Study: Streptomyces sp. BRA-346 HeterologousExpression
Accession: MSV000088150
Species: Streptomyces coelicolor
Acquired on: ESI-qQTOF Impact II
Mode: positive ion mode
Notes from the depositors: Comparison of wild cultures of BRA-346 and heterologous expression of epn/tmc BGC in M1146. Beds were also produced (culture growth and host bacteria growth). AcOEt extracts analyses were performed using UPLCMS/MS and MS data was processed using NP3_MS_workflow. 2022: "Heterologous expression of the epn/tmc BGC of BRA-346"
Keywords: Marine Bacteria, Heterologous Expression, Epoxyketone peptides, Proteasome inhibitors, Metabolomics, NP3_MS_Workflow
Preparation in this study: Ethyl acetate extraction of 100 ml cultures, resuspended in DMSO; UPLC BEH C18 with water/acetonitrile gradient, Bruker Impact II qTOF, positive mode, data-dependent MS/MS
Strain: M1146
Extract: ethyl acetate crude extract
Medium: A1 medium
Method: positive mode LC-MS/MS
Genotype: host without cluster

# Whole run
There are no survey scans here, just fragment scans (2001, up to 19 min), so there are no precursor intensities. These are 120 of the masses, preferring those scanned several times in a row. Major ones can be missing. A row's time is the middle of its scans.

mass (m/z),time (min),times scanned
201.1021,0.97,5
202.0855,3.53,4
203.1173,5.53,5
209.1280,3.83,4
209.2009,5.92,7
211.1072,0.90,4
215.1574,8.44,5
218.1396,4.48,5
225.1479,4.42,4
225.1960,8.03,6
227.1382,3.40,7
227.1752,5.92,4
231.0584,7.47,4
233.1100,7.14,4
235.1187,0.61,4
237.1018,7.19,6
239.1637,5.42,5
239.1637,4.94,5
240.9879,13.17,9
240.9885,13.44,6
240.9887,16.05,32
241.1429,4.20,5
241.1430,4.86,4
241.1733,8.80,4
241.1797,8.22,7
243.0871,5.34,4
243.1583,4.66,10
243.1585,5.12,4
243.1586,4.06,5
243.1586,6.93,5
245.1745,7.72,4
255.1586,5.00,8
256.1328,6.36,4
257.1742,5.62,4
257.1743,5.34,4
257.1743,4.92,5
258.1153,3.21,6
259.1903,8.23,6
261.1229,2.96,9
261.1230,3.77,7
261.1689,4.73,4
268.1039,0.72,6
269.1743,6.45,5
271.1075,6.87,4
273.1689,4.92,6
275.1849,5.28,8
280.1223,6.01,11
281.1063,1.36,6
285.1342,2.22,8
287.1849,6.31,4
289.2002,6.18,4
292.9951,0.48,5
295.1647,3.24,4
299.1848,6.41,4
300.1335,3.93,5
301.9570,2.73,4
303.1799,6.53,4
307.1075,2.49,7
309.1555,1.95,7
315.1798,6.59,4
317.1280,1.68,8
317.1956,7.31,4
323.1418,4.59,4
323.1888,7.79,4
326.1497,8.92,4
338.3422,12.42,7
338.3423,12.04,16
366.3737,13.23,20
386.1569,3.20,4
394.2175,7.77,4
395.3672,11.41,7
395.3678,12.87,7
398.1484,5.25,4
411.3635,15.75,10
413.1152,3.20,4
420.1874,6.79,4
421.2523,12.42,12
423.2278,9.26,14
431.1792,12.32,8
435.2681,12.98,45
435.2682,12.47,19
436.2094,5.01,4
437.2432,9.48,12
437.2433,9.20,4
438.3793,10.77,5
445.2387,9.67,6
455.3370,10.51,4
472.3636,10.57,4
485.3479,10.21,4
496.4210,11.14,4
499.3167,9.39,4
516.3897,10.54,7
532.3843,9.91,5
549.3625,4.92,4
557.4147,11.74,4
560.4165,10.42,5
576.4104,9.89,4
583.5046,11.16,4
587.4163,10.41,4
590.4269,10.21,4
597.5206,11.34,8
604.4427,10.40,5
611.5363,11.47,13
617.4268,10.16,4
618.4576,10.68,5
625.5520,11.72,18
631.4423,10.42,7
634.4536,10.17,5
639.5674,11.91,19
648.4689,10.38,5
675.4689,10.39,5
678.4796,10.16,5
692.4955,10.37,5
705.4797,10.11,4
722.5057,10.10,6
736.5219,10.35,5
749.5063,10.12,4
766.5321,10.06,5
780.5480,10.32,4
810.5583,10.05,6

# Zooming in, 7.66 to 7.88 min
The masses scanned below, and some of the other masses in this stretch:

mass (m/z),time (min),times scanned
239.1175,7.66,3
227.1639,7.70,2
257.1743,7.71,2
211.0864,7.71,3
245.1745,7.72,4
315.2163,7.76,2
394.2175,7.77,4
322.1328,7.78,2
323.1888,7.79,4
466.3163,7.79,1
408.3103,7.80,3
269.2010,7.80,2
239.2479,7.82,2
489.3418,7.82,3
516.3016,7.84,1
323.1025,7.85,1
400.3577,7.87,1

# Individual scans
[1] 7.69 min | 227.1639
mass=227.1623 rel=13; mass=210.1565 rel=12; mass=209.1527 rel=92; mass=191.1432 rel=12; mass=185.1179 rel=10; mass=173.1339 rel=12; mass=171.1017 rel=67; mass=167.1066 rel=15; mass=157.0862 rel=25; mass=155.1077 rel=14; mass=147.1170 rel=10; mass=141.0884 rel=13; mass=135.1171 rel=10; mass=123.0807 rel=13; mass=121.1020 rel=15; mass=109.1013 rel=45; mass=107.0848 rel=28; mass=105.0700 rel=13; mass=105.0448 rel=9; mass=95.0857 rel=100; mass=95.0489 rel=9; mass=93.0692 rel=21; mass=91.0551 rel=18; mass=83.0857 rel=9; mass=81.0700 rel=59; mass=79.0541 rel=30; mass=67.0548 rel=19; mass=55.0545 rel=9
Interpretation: Composition C13H23O3+; not identified further.
Peak assignments:
- m/z 55.0545 C4H7+ loss of C9H16O3
- m/z 67.0548 C5H7+ loss of C8H16O3
- m/z 79.0541 C6H7+ loss of C7H16O3
- m/z 81.0700 C6H9+ loss of C7H14O3
- m/z 83.0857 C6H11+ loss of C7H12O3
- m/z 91.0551 C7H7+
- m/z 93.0692 C7H9+ loss of C6H14O3
- m/z 95.0489 C6H7O+ loss of C7H16O2
- m/z 95.0857 C7H11+ loss of C6H12O3
- m/z 105.0700 C8H9+
- m/z 107.0848 C8H11+ loss of C5H12O3
- m/z 109.1013 C8H13+ loss of C5H10O3
- m/z 121.1020 C9H13+ loss of C4H10O3
- m/z 123.0807 C8H11O+ loss of C5H12O2
- m/z 135.1171 C10H15+ loss of C3H8O3
- m/z 147.1170 C11H15+
- m/z 157.0862 C8H13O3+ loss of C5H10
- m/z 167.1066 C10H15O2+ loss of C3H8O
- m/z 171.1017 C9H15O3+ loss of C4H8
- m/z 185.1179 C10H17O3+ loss of C3H6
- m/z 191.1432 C13H19O+ loss of 2 H2O
- m/z 209.1527 C13H21O2+ loss of H2O
- m/z 227.1623 precursor

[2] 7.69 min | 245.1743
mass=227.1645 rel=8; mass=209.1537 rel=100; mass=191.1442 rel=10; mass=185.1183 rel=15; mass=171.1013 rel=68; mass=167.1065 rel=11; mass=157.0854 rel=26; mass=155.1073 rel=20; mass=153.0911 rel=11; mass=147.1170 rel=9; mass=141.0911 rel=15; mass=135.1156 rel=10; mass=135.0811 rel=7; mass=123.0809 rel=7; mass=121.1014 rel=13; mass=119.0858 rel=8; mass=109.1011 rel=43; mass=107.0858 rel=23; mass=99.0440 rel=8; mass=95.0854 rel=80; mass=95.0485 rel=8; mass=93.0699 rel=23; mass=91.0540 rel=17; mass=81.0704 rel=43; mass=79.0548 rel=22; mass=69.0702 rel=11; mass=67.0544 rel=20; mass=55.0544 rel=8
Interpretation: Composition C13H25O4+; not identified further.
Peak assignments:
- m/z 55.0544 C4H7+ loss of C9H18O4
- m/z 67.0544 C5H7+ loss of C8H18O4
- m/z 69.0702 C5H9+ loss of C8H16O4
- m/z 79.0548 C6H7+
- m/z 81.0704 C6H9+ loss of C7H16O4
- m/z 91.0540 C7H7+
- m/z 93.0699 C7H9+
- m/z 95.0485 C6H7O+
- m/z 95.0854 C7H11+ loss of C6H14O4
- m/z 99.0440 C5H7O2+ loss of C8H18O2
- m/z 107.0858 C8H11+
- m/z 109.1011 C8H13+ loss of C5H12O4
- m/z 119.0858 C9H11+
- m/z 121.1014 C9H13+
- m/z 123.0809 C8H11O+
- m/z 141.0911 C8H13O2+ loss of C5H12O2
- m/z 147.1170 C11H15+
- m/z 155.1073 C9H15O2+ loss of C4H10O2
- m/z 157.0854 C8H13O3+ loss of C5H12O
- m/z 167.1065 C10H15O2+
- m/z 171.1013 C9H15O3+ loss of C4H10O
- m/z 209.1537 C13H21O2+ loss of 2 H2O
- m/z 227.1645 C13H23O3+ loss of H2O

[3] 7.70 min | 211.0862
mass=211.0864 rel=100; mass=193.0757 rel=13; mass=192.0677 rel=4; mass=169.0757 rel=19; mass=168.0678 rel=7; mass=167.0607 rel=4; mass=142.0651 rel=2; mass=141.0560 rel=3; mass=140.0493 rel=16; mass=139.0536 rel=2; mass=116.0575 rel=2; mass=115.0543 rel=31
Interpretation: [M+H]+ of C13H10N2O; a weak lead is 1-acetyl beta carboline, CC(=O)c1nccc2c1[nH]c1ccccc12 or something close to it.
Candidates for C13H10N2O [M+H]+, with the chance of each:
- 1-acetyl beta carboline, CC(=O)c1nccc2c1[nH]c1ccccc12 0.48
- 1-(1H-perimidin-2-yl)ethanone, CC(=O)C1=Nc2cccc3cccc(c23)N1 0.06
- 1-(9H-pyrido[3,4-b]indol-4-yl)ethanone, CC(=O)c1cncc2[nH]c3ccccc3c12 0.03
- something else 0.43
Peak assignments:
- m/z 115.0543 C9H7+ loss of C4H4N2O
- m/z 139.0536 C11H7+ loss of C2H4N2O
- m/z 140.0493 C10H6N+ loss of C3H5NO
- m/z 142.0651 C10H8N+ loss of C3H3NO
- m/z 167.0607 C11H7N2+ loss of C2H4O
- m/z 168.0678 C11H8N2+•
- m/z 169.0757 C11H9N2+ loss of C2H2O
- m/z 192.0677 C13H8N2+•
- m/z 193.0757 C13H9N2+ loss of H2O
- m/z 211.0864 precursor

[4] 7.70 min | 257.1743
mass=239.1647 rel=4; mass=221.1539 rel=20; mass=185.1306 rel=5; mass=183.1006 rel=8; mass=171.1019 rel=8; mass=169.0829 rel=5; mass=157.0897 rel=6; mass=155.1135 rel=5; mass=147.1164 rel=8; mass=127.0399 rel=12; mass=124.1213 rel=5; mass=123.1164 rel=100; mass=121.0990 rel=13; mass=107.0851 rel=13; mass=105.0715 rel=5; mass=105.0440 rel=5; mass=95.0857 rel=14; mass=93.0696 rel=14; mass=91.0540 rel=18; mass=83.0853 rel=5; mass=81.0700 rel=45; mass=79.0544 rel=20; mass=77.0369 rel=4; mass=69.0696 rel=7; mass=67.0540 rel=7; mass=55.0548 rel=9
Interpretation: Composition C14H25O4+; not identified further.
Peak assignments:
- m/z 55.0548 C4H7+
- m/z 67.0540 C5H7+ loss of C9H18O4
- m/z 69.0696 C5H9+ loss of C9H16O4
- m/z 79.0544 C6H7+ loss of C8H18O4
- m/z 81.0700 C6H9+ loss of C8H16O4
- m/z 83.0853 C6H11+ loss of C8H14O4
- m/z 91.0540 C7H7+
- m/z 93.0696 C7H9+ loss of C7H16O4
- m/z 95.0857 C7H11+ loss of C7H14O4
- m/z 107.0851 C8H11+ loss of C6H14O4
- m/z 123.1164 C9H15+ loss of C5H10O4
- m/z 127.0399 C6H7O3+ loss of C8H18O
- m/z 147.1164 C11H15+
- m/z 171.1019 C9H15O3+ loss of C5H10O
- m/z 183.1006 C10H15O3+ loss of C4H10O
- m/z 221.1539 C14H21O2+ loss of 2 H2O
- m/z 239.1647 C14H23O3+ loss of H2O

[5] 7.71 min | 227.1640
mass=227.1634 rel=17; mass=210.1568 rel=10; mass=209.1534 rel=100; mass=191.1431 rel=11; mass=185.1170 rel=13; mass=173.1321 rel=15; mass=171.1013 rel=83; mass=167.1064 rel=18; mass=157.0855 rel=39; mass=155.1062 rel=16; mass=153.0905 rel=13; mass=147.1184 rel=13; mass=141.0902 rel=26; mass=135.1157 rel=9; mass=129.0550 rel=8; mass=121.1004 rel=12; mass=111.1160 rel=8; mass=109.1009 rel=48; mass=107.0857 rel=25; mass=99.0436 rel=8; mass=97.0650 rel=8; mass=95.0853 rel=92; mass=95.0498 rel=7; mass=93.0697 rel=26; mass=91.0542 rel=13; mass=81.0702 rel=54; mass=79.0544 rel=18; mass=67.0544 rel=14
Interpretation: Composition C13H23O3+; not identified further.
Peak assignments:
- m/z 67.0544 C5H7+ loss of C8H16O3
- m/z 79.0544 C6H7+ loss of C7H16O3
- m/z 81.0702 C6H9+ loss of C7H14O3
- m/z 91.0542 C7H7+
- m/z 93.0697 C7H9+ loss of C6H14O3
- m/z 95.0498 C6H7O+ loss of C7H16O2
- m/z 95.0853 C7H11+ loss of C6H12O3
- m/z 97.0650 C6H9O+ loss of C7H14O2
- m/z 99.0436 C5H7O2+ loss of C8H16O
- m/z 107.0857 C8H11+ loss of C5H12O3
- m/z 109.1009 C8H13+ loss of C5H10O3
- m/z 111.1160 C8H15+ loss of C5H8O3
- m/z 121.1004 C9H13+ loss of C4H10O3
- m/z 129.0550 C6H9O3+ loss of C7H14
- m/z 141.0902 C8H13O2+ loss of C5H10O
- m/z 153.0905 C9H13O2+ loss of C4H10O
- m/z 155.1062 C9H15O2+ loss of C4H8O
- m/z 157.0855 C8H13O3+ loss of C5H10
- m/z 167.1064 C10H15O2+ loss of C3H8O
- m/z 171.1013 C9H15O3+ loss of C4H8
- m/z 173.1321 C13H17+ loss of 3 H2O
- m/z 185.1170 C10H17O3+ loss of C3H6
- m/z 191.1431 C13H19O+ loss of 2 H2O
- m/z 209.1534 C13H21O2+ loss of H2O
- m/z 227.1634 precursor

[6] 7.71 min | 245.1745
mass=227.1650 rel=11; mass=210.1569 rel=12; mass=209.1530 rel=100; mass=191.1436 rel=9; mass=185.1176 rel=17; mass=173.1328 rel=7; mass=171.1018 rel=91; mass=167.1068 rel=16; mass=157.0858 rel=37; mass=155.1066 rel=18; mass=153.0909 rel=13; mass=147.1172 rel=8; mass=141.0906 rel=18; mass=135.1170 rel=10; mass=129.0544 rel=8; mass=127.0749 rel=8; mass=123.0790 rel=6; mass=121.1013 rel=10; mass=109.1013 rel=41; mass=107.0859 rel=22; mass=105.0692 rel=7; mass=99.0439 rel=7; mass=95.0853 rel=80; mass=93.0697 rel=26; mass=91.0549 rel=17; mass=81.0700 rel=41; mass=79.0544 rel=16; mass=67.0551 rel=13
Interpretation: Composition C13H25O4+; not identified further.
Peak assignments:
- m/z 67.0551 C5H7+ loss of C8H18O4
- m/z 79.0544 C6H7+
- m/z 81.0700 C6H9+ loss of C7H16O4
- m/z 91.0549 C7H7+
- m/z 93.0697 C7H9+
- m/z 95.0853 C7H11+ loss of C6H14O4
- m/z 99.0439 C5H7O2+ loss of C8H18O2
- m/z 105.0692 C8H9+
- m/z 107.0859 C8H11+
- m/z 109.1013 C8H13+ loss of C5H12O4
- m/z 121.1013 C9H13+
- m/z 127.0749 C7H11O2+ loss of C6H14O2
- m/z 129.0544 C6H9O3+ loss of C7H16O
- m/z 135.1170 C10H15+
- m/z 141.0906 C8H13O2+ loss of C5H12O2
- m/z 147.1172 C11H15+
- m/z 155.1066 C9H15O2+ loss of C4H10O2
- m/z 157.0858 C8H13O3+ loss of C5H12O
- m/z 167.1068 C10H15O2+
- m/z 171.1018 C9H15O3+ loss of C4H10O
- m/z 173.1328 C13H17+
- m/z 185.1176 C10H17O3+ loss of C3H8O
- m/z 191.1436 C13H19O+ loss of 3 H2O
- m/z 209.1530 C13H21O2+ loss of 2 H2O
- m/z 227.1650 C13H23O3+ loss of H2O

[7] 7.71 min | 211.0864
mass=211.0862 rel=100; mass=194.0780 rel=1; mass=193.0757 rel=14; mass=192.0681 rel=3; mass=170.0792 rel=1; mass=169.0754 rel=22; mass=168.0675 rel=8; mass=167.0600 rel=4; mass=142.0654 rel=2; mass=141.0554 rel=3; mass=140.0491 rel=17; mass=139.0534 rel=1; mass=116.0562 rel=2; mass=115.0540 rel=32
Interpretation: [M+H]+ of C13H10N2O; a weak lead is 1-acetyl beta carboline, CC(=O)c1nccc2c1[nH]c1ccccc12 or something close to it.
Candidates for C13H10N2O [M+H]+, with the chance of each:
- 1-acetyl beta carboline, CC(=O)c1nccc2c1[nH]c1ccccc12 0.48
- 1-(1H-perimidin-2-yl)ethanone, CC(=O)C1=Nc2cccc3cccc(c23)N1 0.06
- 1-(9H-pyrido[3,4-b]indol-4-yl)ethanone, CC(=O)c1cncc2[nH]c3ccccc3c12 0.03
- something else 0.43
Peak assignments:
- m/z 115.0540 C9H7+ loss of C4H4N2O
- m/z 139.0534 C11H7+ loss of C2H4N2O
- m/z 140.0491 C10H6N+ loss of C3H5NO
- m/z 142.0654 C10H8N+ loss of C3H3NO
- m/z 167.0600 C11H7N2+ loss of C2H4O
- m/z 168.0675 C11H8N2+•
- m/z 169.0754 C11H9N2+ loss of C2H2O
- m/z 193.0757 C13H9N2+ loss of H2O
- m/z 211.0862 precursor

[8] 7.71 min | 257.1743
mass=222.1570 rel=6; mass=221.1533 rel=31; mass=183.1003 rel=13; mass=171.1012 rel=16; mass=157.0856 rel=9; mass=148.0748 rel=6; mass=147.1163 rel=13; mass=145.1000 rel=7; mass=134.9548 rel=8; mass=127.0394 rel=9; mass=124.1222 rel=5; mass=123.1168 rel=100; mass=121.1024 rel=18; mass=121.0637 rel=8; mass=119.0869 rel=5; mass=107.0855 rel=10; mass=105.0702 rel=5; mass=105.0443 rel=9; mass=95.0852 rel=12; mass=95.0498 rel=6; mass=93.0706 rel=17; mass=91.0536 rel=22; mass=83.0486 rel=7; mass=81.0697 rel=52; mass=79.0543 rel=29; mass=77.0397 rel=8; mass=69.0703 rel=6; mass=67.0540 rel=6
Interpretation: Likely formula C14H24O4 ([M+H]+, ion C14H25O4+).
Peak assignments:
- m/z 67.0540 C5H7+ loss of C9H18O4
- m/z 69.0703 C5H9+ loss of C9H16O4
- m/z 79.0543 C6H7+ loss of C8H18O4
- m/z 81.0697 C6H9+ loss of C8H16O4
- m/z 83.0486 C5H7O+ loss of C9H18O3
- m/z 91.0536 C7H7+
- m/z 93.0706 C7H9+ loss of C7H16O4
- m/z 95.0498 C6H7O+ loss of C8H18O3
- m/z 95.0852 C7H11+ loss of C7H14O4
- m/z 105.0702 C8H9+
- m/z 107.0855 C8H11+ loss of C6H14O4
- m/z 123.1168 C9H15+ loss of C5H10O4
- m/z 127.0394 C6H7O3+ loss of C8H18O
- m/z 147.1163 C11H15+
- m/z 157.0856 C8H13O3+ loss of C6H12O
- m/z 171.1012 C9H15O3+ loss of C5H10O
- m/z 221.1533 C14H21O2+ loss of 2 H2O

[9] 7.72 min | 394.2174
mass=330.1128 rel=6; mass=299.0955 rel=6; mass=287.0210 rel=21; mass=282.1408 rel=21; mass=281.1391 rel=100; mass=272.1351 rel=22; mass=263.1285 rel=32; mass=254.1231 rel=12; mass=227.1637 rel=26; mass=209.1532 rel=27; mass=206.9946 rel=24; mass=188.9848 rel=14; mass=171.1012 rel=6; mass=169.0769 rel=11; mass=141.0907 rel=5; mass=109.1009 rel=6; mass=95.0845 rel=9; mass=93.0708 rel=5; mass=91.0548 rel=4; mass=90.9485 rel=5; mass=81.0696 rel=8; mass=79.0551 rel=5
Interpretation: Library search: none. No formula scored well. Small ions: 141.0907 C8H13O2+, 109.1009 C8H13+, 81.0696 C6H9+.

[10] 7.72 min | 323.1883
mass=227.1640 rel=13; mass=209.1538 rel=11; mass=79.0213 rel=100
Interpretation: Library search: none. Formula candidates: C15H31O5S+ 0.83. Top candidate: [M+H]+ of C15H30O5S. Assuming C15H31O5S+: assigned ions: 227.1640 C13H23O3+, 209.1538 C13H21O2+, 79.0213 C2H7OS+.

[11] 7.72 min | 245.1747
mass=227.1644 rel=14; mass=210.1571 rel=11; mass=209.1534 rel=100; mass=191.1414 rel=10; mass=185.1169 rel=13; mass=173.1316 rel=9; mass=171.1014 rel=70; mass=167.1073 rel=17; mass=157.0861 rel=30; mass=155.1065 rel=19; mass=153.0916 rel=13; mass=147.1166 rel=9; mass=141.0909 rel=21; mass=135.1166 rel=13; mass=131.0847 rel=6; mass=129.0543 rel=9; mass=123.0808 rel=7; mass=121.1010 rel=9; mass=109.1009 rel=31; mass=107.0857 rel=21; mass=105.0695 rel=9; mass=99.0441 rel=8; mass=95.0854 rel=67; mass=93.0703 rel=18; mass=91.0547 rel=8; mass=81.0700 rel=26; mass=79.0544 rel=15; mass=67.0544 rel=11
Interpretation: Composition C13H25O4+; not identified further.
Peak assignments:
- m/z 67.0544 C5H7+ loss of C8H18O4
- m/z 79.0544 C6H7+
- m/z 81.0700 C6H9+ loss of C7H16O4
- m/z 91.0547 C7H7+
- m/z 93.0703 C7H9+
- m/z 95.0854 C7H11+ loss of C6H14O4
- m/z 99.0441 C5H7O2+ loss of C8H18O2
- m/z 105.0695 C8H9+
- m/z 107.0857 C8H11+
- m/z 109.1009 C8H13+ loss of C5H12O4
- m/z 121.1010 C9H13+
- m/z 123.0808 C8H11O+
- m/z 129.0543 C6H9O3+ loss of C7H16O
- m/z 131.0847 C10H11+
- m/z 135.1166 C10H15+
- m/z 141.0909 C8H13O2+ loss of C5H12O2
- m/z 147.1166 C11H15+
- m/z 155.1065 C9H15O2+ loss of C4H10O2
- m/z 157.0861 C8H13O3+ loss of C5H12O
- m/z 167.1073 C10H15O2+
- m/z 171.1014 C9H15O3+ loss of C4H10O
- m/z 173.1316 C13H17+
- m/z 185.1169 C10H17O3+ loss of C3H8O
- m/z 209.1534 C13H21O2+ loss of 2 H2O
- m/z 227.1644 C13H23O3+ loss of H2O

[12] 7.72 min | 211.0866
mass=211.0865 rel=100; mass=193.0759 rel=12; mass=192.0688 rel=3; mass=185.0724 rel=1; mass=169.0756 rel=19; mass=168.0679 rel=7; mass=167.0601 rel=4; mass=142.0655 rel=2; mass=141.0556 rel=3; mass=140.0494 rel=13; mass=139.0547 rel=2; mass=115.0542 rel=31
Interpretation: [M+H]+ of C13H10N2O; a weak lead is 1-acetyl beta carboline, CC(=O)c1nccc2c1[nH]c1ccccc12 or something close to it.
Candidates for C13H10N2O [M+H]+, with the chance of each:
- 1-acetyl beta carboline, CC(=O)c1nccc2c1[nH]c1ccccc12 0.48
- 1-(1H-perimidin-2-yl)ethanone, CC(=O)C1=Nc2cccc3cccc(c23)N1 0.06
- 1-(9H-pyrido[3,4-b]indol-4-yl)ethanone, CC(=O)c1cncc2[nH]c3ccccc3c12 0.03
- something else 0.43
Peak assignments:
- m/z 115.0542 C9H7+ loss of C4H4N2O
- m/z 139.0547 C11H7+ loss of C2H4N2O
- m/z 140.0494 C10H6N+ loss of C3H5NO
- m/z 142.0655 C10H8N+ loss of C3H3NO
- m/z 167.0601 C11H7N2+ loss of C2H4O
- m/z 168.0679 C11H8N2+•
- m/z 169.0756 C11H9N2+ loss of C2H2O
- m/z 192.0688 C13H8N2+•
- m/z 193.0759 C13H9N2+ loss of H2O
- m/z 211.0865 precursor

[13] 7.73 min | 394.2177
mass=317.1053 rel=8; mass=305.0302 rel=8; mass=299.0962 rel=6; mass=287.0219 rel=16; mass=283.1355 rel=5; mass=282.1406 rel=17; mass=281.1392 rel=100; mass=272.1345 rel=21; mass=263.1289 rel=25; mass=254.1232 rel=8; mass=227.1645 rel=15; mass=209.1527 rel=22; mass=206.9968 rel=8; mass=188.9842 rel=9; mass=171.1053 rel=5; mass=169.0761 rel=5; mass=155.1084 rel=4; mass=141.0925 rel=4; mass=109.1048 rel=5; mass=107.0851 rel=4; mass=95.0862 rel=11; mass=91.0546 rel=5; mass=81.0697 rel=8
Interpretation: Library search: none. Formula candidates: C16H32N3O8+ 0.13. Small ions: 95.0862 C7H11+, 91.0546 C7H7+, 81.0697 C6H9+.

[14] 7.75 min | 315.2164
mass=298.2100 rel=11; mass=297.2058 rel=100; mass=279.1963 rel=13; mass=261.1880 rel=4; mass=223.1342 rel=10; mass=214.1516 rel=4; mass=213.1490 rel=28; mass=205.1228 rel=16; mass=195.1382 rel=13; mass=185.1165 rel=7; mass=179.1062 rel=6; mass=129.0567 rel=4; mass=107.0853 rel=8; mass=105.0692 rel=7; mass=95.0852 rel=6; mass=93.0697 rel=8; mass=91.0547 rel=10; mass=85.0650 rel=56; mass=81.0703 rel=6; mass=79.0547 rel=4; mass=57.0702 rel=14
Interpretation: Likely formula C17H30O5 ([M+H]+, ion C17H31O5+).
Peak assignments:
- m/z 57.0702 C4H9+
- m/z 79.0547 C6H7+
- m/z 81.0703 C6H9+
- m/z 85.0650 C5H9O+
- m/z 91.0547 C7H7+
- m/z 93.0697 C7H9+
- m/z 95.0852 C7H11+
- m/z 105.0692 C8H9+
- m/z 107.0853 C8H11+
- m/z 185.1165 C10H17O3+ loss of C7H14O2
- m/z 195.1382 C12H19O2+ loss of C5H12O3
- m/z 213.1490 C12H21O3+ loss of C5H10O2
- m/z 279.1963 C17H27O3+ loss of 2 H2O
- m/z 297.2058 C17H29O4+ loss of H2O

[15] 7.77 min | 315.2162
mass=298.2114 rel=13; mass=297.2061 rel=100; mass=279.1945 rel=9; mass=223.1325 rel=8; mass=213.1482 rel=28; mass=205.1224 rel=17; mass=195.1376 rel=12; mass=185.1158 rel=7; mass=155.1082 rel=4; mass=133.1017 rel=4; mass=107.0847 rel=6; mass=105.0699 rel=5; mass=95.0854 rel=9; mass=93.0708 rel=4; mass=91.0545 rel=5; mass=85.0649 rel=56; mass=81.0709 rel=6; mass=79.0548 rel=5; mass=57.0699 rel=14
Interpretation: Likely formula C17H30O5 ([M+H]+, ion C17H31O5+).
Peak assignments:
- m/z 57.0699 C4H9+
- m/z 79.0548 C6H7+
- m/z 85.0649 C5H9O+
- m/z 91.0545 C7H7+
- m/z 93.0708 C7H9+
- m/z 95.0854 C7H11+
- m/z 105.0699 C8H9+
- m/z 107.0847 C8H11+
- m/z 133.1017 C10H13+
- m/z 195.1376 C12H19O2+ loss of C5H12O3
- m/z 213.1482 C12H21O3+ loss of C5H10O2
- m/z 279.1945 C17H27O3+ loss of 2 H2O
- m/z 297.2061 C17H29O4+ loss of H2O

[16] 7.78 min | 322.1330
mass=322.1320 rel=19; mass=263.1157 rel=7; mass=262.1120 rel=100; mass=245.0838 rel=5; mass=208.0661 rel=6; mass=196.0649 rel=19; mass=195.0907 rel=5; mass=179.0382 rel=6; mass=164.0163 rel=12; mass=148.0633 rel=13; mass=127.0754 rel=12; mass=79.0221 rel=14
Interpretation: Likely formula C14H19N5O2S ([M+H]+, ion C14H20N5O2S+).
Peak assignments:
- m/z 79.0221 C2H7OS+
- m/z 127.0754 C7H11O2+ loss of C7H9N5S
- m/z 148.0633 C8H8N2O+•
- m/z 164.0163 C8H6NOS+ loss of C6H14N4O
- m/z 179.0382 C7H7N4S+ loss of C7H13NO2
- m/z 196.0649 C7H10N5S+ loss of C7H10O2
- m/z 262.1120 C12H16N5S+ loss of C2H4O2
- m/z 322.1320 precursor

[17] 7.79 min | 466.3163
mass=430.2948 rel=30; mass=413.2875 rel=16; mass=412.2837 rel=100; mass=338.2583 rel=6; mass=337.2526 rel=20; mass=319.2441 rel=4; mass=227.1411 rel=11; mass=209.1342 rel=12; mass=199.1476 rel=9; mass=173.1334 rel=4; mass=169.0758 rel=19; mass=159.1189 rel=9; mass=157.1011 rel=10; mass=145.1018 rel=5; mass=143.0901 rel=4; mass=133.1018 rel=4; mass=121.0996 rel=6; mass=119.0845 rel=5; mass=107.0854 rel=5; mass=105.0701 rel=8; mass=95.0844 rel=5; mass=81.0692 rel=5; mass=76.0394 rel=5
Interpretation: Likely glycocholic acid, CC(CCC(=O)NCC(=O)O)C1CCC2C3C(O)CC4CC(O)CCC4(C)C3CC(O)C12C (C26H43NO6, [M+H]+). Likely class: Steroids and steroid derivatives.
Candidates for C26H43NO6 [M+H]+, with the chance of each:
- glycocholic acid, CC(CCC(=O)NCC(=O)O)C1CCC2C3C(O)CC4CC(O)CCC4(C)C3CC(O)C12C 0.87
- something else 0.13
Peak assignments:
- m/z 76.0394 C2H6NO2+
- m/z 81.0692 C6H9+
- m/z 105.0701 C8H9+
- m/z 107.0854 C8H11+
- m/z 119.0845 C9H11+
- m/z 133.1018 C10H13+
- m/z 145.1018 C11H13+
- m/z 157.1011 C12H13+
- m/z 173.1334 C13H17+
- m/z 199.1476 C15H19+
- m/z 337.2526 C24H33O+
- m/z 412.2837 C26H38NO3+ loss of 3 H2O
- m/z 430.2948 C26H40NO4+ loss of 2 H2O

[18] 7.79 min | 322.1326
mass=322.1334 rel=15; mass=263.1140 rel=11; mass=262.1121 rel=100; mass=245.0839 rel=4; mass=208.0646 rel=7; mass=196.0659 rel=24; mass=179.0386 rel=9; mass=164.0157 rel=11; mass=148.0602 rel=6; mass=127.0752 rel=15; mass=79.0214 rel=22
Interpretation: Likely formula C14H19N5O2S ([M+H]+, ion C14H20N5O2S+).
Peak assignments:
- m/z 79.0214 C2H7OS+
- m/z 127.0752 C7H11O2+ loss of C7H9N5S
- m/z 164.0157 C8H6NOS+ loss of C6H14N4O
- m/z 179.0386 C7H7N4S+ loss of C7H13NO2
- m/z 196.0659 C7H10N5S+ loss of C7H10O2
- m/z 208.0646 C8H10N5S+ loss of C6H10O2
- m/z 262.1121 C12H16N5S+ loss of C2H4O2
- m/z 322.1334 precursor

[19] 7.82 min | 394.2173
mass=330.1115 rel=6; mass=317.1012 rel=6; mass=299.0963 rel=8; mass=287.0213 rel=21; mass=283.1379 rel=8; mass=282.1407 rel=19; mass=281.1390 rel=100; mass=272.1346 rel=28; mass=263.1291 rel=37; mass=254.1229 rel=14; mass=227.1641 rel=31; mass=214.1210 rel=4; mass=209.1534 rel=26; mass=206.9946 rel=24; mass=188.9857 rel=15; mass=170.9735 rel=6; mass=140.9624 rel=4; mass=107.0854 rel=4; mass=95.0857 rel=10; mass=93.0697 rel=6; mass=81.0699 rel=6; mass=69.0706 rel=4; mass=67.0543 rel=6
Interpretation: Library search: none. No formula scored well. Small ions: 95.0857 C7H11+, 93.0697 C7H9+, 81.0699 C6H9+, 67.0543 C5H7+.

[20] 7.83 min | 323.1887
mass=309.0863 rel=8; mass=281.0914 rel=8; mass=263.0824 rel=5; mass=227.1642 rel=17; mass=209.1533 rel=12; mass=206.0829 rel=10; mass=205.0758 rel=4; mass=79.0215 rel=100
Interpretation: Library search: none. Formula candidates: C15H31O5S+ 0.52. Top candidate: [M+H]+ of C15H30O5S. Assuming C15H31O5S+: peaks explained: 227.1642 C13H23O3+, 209.1533 C13H21O2+, 79.0215 C2H7OS+.

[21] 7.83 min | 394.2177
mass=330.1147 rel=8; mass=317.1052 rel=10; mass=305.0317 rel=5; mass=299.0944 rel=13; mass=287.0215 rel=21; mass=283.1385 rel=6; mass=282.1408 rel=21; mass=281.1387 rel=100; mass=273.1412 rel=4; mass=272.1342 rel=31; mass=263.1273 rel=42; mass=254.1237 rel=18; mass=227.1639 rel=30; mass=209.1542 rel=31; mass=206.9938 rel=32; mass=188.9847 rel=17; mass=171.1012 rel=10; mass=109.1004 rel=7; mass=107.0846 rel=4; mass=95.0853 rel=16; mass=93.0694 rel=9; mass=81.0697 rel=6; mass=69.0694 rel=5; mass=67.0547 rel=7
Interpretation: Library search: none. No formula scored well. Small ions: 95.0853 C7H11+, 93.0694 C7H9+, 81.0697 C6H9+, 67.0547 C5H7+.

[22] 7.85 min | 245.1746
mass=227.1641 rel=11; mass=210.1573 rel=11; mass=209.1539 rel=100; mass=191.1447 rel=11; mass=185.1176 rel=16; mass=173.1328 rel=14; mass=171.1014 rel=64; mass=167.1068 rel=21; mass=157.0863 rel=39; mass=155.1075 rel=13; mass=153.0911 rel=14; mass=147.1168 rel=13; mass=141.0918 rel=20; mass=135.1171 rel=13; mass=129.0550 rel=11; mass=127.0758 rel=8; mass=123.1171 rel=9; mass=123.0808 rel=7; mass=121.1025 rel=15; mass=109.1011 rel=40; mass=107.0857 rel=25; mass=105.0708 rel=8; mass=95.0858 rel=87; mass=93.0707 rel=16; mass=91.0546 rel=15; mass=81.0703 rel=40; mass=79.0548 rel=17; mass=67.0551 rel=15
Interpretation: Composition C13H25O4+; not identified further.
Peak assignments:
- m/z 67.0551 C5H7+ loss of C8H18O4
- m/z 79.0548 C6H7+
- m/z 81.0703 C6H9+ loss of C7H16O4
- m/z 91.0546 C7H7+
- m/z 93.0707 C7H9+
- m/z 95.0858 C7H11+ loss of C6H14O4
- m/z 105.0708 C8H9+
- m/z 107.0857 C8H11+
- m/z 109.1011 C8H13+ loss of C5H12O4
- m/z 123.0808 C8H11O+
- m/z 123.1171 C9H15+ loss of C4H10O4
- m/z 127.0758 C7H11O2+ loss of C6H14O2
- m/z 129.0550 C6H9O3+ loss of C7H16O
- m/z 135.1171 C10H15+
- m/z 141.0918 C8H13O2+ loss of C5H12O2
- m/z 147.1168 C11H15+
- m/z 155.1075 C9H15O2+ loss of C4H10O2
- m/z 157.0863 C8H13O3+ loss of C5H12O
- m/z 167.1068 C10H15O2+
- m/z 171.1014 C9H15O3+ loss of C4H10O
- m/z 173.1328 C13H17+
- m/z 185.1176 C10H17O3+ loss of C3H8O
- m/z 209.1539 C13H21O2+ loss of 2 H2O
- m/z 227.1641 C13H23O3+ loss of H2O

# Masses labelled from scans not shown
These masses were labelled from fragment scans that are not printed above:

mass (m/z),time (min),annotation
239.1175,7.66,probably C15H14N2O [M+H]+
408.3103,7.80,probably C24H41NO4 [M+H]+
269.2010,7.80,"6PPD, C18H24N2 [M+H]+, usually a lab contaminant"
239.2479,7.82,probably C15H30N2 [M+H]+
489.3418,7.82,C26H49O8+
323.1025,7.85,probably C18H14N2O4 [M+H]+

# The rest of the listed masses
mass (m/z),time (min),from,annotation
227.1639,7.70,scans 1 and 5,C13H23O3+
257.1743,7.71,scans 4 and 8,probably C14H24O4 [M+H]+
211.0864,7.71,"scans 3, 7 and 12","tentatively 1-acetyl beta carboline or an isomer, C13H10N2O [M+H]+"
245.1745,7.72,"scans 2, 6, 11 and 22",C13H25O4+
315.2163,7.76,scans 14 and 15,probably C17H30O5 [M+H]+
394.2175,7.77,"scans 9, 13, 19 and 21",no label
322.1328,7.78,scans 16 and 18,probably C14H19N5O2S [M+H]+
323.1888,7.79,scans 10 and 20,no label
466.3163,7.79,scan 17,"likely glycocholic acid, C26H43NO6 [M+H]+"
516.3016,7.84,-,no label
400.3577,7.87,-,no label